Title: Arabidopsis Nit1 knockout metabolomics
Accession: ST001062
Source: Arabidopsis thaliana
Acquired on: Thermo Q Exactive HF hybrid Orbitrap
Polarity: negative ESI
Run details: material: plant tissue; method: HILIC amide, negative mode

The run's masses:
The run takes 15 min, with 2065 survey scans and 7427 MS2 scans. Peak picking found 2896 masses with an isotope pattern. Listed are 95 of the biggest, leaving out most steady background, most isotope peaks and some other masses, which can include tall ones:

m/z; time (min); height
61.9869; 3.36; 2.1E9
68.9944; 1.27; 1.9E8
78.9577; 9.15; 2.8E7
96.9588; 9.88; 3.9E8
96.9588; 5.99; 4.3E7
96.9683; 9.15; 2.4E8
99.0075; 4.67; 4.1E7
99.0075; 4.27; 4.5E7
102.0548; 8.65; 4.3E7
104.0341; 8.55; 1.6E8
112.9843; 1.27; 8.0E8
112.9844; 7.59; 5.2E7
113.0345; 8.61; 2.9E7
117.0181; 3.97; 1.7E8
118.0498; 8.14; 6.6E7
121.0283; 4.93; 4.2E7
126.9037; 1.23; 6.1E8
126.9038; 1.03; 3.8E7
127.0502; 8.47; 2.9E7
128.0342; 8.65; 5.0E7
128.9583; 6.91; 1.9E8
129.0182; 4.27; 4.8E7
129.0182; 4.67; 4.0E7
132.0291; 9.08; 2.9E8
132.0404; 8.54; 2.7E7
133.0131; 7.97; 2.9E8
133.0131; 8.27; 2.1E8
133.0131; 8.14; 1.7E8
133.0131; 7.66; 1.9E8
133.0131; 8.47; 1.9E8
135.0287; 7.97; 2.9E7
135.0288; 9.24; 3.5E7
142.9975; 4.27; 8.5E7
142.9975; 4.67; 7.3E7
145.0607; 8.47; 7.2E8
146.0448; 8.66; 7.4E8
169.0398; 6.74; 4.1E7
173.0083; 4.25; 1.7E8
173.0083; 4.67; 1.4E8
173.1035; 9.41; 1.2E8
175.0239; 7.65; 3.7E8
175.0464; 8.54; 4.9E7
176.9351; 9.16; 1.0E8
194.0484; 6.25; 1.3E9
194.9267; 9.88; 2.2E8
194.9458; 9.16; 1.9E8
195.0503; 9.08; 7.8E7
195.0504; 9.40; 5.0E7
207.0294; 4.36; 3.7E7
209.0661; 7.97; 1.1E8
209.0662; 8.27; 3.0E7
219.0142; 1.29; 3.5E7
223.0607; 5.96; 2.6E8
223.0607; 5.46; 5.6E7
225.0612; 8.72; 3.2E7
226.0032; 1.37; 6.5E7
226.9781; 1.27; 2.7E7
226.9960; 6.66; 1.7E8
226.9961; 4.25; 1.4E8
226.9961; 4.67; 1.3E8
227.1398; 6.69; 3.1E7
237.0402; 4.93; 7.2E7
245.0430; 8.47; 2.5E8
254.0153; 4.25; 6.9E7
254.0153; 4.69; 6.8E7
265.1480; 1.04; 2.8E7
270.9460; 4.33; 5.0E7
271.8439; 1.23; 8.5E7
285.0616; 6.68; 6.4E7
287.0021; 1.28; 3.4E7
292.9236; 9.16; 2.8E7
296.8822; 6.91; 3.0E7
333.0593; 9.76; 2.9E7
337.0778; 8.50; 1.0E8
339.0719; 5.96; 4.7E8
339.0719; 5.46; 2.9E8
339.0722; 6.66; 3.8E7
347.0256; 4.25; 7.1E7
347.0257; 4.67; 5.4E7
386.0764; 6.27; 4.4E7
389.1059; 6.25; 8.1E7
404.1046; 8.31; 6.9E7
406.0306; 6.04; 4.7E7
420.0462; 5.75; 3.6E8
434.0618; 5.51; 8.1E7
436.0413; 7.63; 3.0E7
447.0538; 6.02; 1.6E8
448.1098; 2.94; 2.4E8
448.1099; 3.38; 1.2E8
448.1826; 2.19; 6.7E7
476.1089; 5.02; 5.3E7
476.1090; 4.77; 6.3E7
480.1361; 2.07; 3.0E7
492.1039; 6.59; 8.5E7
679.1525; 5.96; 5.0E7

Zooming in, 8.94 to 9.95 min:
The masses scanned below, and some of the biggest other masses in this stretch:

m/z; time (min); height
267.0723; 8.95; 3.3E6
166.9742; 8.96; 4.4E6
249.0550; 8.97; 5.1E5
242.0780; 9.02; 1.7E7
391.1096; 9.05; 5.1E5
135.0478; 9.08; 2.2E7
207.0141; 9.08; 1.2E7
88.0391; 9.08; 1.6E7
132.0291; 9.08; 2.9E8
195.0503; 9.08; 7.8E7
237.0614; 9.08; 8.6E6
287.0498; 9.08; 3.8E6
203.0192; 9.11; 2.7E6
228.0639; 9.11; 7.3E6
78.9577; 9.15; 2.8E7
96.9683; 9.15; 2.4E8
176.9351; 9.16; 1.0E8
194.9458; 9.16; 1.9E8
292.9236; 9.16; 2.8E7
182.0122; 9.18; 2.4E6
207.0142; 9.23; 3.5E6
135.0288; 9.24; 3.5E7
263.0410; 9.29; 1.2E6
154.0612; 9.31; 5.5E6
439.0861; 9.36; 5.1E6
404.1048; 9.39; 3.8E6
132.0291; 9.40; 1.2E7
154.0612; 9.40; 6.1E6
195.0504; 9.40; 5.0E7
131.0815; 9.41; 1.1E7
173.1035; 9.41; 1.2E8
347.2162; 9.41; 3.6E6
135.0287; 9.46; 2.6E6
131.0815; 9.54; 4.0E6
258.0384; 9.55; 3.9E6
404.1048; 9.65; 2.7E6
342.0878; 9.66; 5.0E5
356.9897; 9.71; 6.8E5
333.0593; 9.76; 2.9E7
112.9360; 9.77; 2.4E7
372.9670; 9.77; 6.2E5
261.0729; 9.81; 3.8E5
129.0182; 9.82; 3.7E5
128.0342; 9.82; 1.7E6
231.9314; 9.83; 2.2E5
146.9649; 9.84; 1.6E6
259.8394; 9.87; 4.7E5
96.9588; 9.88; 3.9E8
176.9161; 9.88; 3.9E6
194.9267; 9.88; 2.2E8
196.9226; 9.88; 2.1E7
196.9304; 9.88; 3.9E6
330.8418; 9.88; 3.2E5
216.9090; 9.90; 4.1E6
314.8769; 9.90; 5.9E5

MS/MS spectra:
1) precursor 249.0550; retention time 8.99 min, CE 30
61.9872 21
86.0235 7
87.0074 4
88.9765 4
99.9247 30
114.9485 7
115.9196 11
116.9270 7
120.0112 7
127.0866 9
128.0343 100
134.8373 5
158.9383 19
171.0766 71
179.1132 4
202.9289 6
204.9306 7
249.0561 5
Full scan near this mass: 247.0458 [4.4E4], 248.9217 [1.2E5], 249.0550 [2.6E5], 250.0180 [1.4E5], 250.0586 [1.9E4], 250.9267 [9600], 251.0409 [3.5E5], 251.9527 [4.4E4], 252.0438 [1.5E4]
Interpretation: Composition C8H13N2O5S-; not identified further. Estimated probability 1.00. Likely class: Carboxylic acids and derivatives.
Peak formulas, by exact mass:
m/z 171.0766 C7H11N2O3- (CH2O2S lost)
m/z 128.0343 C5H6NO3-
m/z 127.0866 C6H11N2O-
m/z 120.0112 C3H6NO2S-
m/z 87.0074 C3H3O3-
m/z 86.0235 C3H4NO2-

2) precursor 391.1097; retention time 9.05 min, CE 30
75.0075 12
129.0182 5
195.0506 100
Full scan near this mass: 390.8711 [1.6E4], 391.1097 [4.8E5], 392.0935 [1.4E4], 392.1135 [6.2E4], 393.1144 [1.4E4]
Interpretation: Composition C12H23O14-; not identified further. Estimated probability 0.98.
Peak formulas, by exact mass:
m/z 195.0506 C6H11O7-
m/z 129.0182 C5H5O4-
m/z 75.0075 C2H3O3-

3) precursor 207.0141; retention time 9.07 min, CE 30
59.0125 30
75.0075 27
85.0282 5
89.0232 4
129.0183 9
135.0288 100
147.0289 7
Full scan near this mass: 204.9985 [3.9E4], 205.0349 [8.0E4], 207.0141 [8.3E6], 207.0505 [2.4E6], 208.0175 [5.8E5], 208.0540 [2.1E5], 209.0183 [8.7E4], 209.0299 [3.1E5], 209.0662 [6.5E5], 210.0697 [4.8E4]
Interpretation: Likely formula C6H8O8 ([M-H]-, ion C6H7O8-). Estimated probability 0.85.
Peak formulas, by exact mass:
m/z 135.0288 C4H7O5- (C2O3 lost)
m/z 129.0183 C5H5O4- (CH2O4 lost)
m/z 89.0232 C3H5O3-
m/z 85.0282 C4H5O2-
m/z 75.0075 C2H3O3-
m/z 59.0125 C2H3O2-
Ranked candidates for C6H8O8 [M-H]-:
0.29 3,4-dihydroxy-2-oxalooxybutanoic acid, O=C(O)C(=O)OC(C(=O)O)C(O)CO
0.71 other

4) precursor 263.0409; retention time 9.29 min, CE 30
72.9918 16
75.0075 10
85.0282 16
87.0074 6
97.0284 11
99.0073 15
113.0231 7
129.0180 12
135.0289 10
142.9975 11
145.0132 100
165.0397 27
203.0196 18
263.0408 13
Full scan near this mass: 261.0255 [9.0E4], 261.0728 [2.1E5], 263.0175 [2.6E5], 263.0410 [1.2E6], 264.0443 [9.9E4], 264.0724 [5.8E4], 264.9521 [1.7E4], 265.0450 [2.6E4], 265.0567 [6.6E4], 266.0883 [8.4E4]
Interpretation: Composition C9H11O9-; not identified further. Estimated probability 0.91.
Peak formulas, by exact mass:
m/z 263.0408 C9H11O9- precursor
m/z 165.0397 C5H9O6- (C4H2O3 lost)
m/z 145.0132 C5H5O5-
m/z 142.9975 C5H3O5-
m/z 135.0289 C4H7O5-
m/z 129.0180 C5H5O4-
m/z 113.0231 C5H5O3-
m/z 99.0073 C4H3O3-
m/z 97.0284 C5H5O2-
m/z 87.0074 C3H3O3-
m/z 85.0282 C4H5O2-
m/z 75.0075 C2H3O3-
m/z 72.9918 C2HO3-

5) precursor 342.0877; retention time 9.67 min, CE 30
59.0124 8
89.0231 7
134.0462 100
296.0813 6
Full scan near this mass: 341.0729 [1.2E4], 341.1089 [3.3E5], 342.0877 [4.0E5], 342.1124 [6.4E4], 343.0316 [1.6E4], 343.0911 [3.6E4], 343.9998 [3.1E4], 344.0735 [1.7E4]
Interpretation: Composition C12H16N5O5S-; not identified further. Estimated probability 0.96.
Peak formulas, by exact mass:
m/z 296.0813 C11H14N5O3S- (CH2O2 lost)
m/z 134.0462 C5H4N5-
m/z 89.0231 C3H5O3-
m/z 59.0124 C2H3O2-

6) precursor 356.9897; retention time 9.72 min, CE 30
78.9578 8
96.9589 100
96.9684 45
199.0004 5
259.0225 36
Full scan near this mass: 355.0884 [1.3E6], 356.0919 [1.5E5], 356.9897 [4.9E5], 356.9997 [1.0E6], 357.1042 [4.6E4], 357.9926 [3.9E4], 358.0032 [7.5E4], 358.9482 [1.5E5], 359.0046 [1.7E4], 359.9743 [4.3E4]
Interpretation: Likely inorganic or metal-containing ion. Estimated probability 0.80. The spectrum may be mixed.

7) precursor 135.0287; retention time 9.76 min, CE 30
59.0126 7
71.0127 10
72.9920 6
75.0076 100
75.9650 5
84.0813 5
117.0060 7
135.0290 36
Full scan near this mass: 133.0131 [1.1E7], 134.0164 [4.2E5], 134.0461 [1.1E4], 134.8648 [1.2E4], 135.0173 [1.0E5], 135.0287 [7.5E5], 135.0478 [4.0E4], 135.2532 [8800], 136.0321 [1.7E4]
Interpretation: Composition C4H7O5-; not identified further. Estimated probability 1.00.
Peak formulas, by exact mass:
m/z 135.0290 C4H7O5- precursor
m/z 75.0076 C2H3O3- (C2H4O2 lost)
m/z 72.9920 C2HO3- (C2H6O2 lost)
m/z 71.0127 C3H3O2- (CH2O2 + H2O lost)
m/z 59.0126 C2H3O2- (C2H4O3 lost)

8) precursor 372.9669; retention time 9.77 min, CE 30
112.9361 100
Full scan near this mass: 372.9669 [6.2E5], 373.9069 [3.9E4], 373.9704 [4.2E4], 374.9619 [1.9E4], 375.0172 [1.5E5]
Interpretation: Likely inorganic or metal-containing ion. Estimated probability 0.65.

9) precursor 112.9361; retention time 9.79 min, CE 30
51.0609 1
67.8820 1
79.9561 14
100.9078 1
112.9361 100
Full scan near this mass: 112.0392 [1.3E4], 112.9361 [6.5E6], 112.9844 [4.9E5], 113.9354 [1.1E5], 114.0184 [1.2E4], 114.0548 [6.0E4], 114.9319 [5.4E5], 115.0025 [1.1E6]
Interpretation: Likely inorganic or metal-containing ion. Estimated probability 0.65.

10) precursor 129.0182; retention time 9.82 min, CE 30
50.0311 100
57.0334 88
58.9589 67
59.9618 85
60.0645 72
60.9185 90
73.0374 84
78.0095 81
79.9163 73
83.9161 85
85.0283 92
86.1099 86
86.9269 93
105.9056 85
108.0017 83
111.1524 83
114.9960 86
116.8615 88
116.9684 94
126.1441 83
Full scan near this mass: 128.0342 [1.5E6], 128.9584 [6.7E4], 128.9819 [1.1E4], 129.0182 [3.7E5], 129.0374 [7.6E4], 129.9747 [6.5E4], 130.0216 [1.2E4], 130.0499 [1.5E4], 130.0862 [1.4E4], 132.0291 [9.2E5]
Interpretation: Ion formula probably C5H5O4-. This scan alone may not settle the call. Some main peaks are unassigned, so the spectrum may be mixed.

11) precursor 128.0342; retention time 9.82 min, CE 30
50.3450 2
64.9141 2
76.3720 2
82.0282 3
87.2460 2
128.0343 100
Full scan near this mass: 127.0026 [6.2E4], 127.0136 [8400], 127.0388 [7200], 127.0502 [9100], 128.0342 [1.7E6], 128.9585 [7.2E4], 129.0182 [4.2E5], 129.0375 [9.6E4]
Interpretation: Ion formula probably C5H6NO3-. This scan alone may not settle the call.

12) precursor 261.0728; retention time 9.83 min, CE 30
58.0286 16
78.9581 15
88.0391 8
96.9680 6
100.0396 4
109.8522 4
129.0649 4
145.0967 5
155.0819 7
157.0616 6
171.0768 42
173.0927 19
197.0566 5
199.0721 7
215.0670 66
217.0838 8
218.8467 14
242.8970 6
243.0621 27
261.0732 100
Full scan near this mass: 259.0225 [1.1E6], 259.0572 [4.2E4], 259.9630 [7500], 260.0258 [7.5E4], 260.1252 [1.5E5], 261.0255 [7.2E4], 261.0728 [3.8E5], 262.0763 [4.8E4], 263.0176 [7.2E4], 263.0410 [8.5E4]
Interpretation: Small ions: 100.0396 C4H6NO2-, 88.0391 C3H6NO2-, 58.0286 C2H4NO-. Candidate ion formulas, none certain: C7H18O8P-, score 0.16.

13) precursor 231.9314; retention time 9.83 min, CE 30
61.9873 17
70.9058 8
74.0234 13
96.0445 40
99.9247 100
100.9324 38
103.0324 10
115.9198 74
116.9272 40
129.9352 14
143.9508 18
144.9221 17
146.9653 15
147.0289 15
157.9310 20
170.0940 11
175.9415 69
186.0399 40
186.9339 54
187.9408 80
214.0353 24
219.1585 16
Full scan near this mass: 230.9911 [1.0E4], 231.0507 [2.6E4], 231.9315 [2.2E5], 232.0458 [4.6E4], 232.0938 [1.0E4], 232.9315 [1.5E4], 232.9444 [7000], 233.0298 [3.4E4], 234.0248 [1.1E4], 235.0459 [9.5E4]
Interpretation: Likely inorganic or metal-containing ion. Estimated probability 0.80.

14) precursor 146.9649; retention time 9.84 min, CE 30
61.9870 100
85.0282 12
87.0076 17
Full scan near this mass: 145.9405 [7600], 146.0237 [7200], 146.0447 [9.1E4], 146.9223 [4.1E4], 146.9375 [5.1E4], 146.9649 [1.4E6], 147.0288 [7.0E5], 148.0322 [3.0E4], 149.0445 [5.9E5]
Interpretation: Unassigned.

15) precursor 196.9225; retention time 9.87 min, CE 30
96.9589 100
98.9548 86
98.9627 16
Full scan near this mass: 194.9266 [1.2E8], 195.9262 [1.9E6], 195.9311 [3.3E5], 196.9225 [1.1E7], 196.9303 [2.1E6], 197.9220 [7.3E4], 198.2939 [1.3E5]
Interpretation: Likely inorganic or metal-containing ion. Estimated probability 0.80.

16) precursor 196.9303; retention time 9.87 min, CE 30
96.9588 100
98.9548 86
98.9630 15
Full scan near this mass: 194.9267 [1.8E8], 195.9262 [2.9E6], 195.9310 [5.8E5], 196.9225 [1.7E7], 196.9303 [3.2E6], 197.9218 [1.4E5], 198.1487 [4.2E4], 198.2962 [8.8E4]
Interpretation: Likely inorganic or metal-containing ion. Estimated probability 0.80. The spectrum may be mixed.

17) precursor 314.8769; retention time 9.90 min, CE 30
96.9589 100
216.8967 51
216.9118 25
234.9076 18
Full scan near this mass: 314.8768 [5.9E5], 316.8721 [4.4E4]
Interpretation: Likely inorganic or metal-containing ion. Estimated probability 0.80.

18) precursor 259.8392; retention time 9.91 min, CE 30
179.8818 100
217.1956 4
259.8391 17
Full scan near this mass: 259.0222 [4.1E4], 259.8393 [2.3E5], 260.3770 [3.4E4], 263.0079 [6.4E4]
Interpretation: Likely inorganic or metal-containing ion. Estimated probability 0.65.

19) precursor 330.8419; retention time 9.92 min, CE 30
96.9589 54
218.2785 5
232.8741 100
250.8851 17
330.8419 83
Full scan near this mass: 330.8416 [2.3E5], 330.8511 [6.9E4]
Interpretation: Likely inorganic or metal-containing ion. Estimated probability 0.80.

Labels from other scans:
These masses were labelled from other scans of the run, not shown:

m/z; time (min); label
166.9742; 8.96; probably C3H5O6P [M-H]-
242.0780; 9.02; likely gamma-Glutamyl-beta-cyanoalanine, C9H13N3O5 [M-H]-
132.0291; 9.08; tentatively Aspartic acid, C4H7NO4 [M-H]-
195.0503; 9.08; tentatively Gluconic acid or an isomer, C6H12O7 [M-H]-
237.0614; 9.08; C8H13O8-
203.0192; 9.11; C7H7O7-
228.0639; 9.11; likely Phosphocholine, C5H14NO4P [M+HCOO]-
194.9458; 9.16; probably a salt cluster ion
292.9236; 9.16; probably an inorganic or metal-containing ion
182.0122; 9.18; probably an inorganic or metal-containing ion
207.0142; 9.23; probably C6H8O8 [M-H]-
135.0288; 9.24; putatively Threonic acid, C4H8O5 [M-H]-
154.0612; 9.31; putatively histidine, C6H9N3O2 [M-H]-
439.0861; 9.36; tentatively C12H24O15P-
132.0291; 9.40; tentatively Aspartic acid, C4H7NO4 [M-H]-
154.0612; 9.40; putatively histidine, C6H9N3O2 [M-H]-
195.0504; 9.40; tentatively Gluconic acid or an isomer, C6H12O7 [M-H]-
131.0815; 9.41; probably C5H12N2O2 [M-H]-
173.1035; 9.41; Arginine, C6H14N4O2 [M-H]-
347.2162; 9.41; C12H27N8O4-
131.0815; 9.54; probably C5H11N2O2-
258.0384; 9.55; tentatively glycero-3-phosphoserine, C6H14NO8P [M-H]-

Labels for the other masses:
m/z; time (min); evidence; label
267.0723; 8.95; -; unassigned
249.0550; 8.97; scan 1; C8H13N2O5S-
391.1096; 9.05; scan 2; C12H23O14-
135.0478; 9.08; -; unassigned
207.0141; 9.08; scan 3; probably C6H8O8 [M-H]-
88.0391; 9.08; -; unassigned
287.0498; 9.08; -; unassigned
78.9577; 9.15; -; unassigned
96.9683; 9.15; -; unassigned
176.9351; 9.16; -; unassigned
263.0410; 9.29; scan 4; C9H11O9-
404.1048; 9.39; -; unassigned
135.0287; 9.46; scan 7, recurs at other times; C4H7O5- (perhaps background, or a peak's tail)
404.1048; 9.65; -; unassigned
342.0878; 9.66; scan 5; C12H16N5O5S-
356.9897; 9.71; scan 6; probably an inorganic or metal-containing ion
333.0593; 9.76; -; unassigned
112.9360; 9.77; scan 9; probably an inorganic or metal-containing ion
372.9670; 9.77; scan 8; probably an inorganic or metal-containing ion
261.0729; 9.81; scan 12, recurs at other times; unassigned (perhaps background, or a peak's tail)
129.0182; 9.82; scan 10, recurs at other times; tentatively C5H5O4- (the spectrum may be mixed) (perhaps background, or a peak's tail)
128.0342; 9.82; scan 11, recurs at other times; tentatively C5H6NO3- (perhaps background, or a peak's tail)
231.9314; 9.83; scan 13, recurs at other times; probably an inorganic or metal-containing ion (perhaps background, or a peak's tail)
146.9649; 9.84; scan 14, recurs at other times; unassigned (perhaps background, or a peak's tail)
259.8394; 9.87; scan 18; probably an inorganic or metal-containing ion
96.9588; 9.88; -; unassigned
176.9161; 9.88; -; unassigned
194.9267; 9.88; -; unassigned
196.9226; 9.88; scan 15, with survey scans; probably an isotope peak of 194.9267
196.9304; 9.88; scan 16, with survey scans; probably an isotope peak of 194.9267
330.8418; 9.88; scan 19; probably an inorganic or metal-containing ion
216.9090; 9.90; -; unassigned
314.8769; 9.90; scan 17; probably an inorganic or metal-containing ion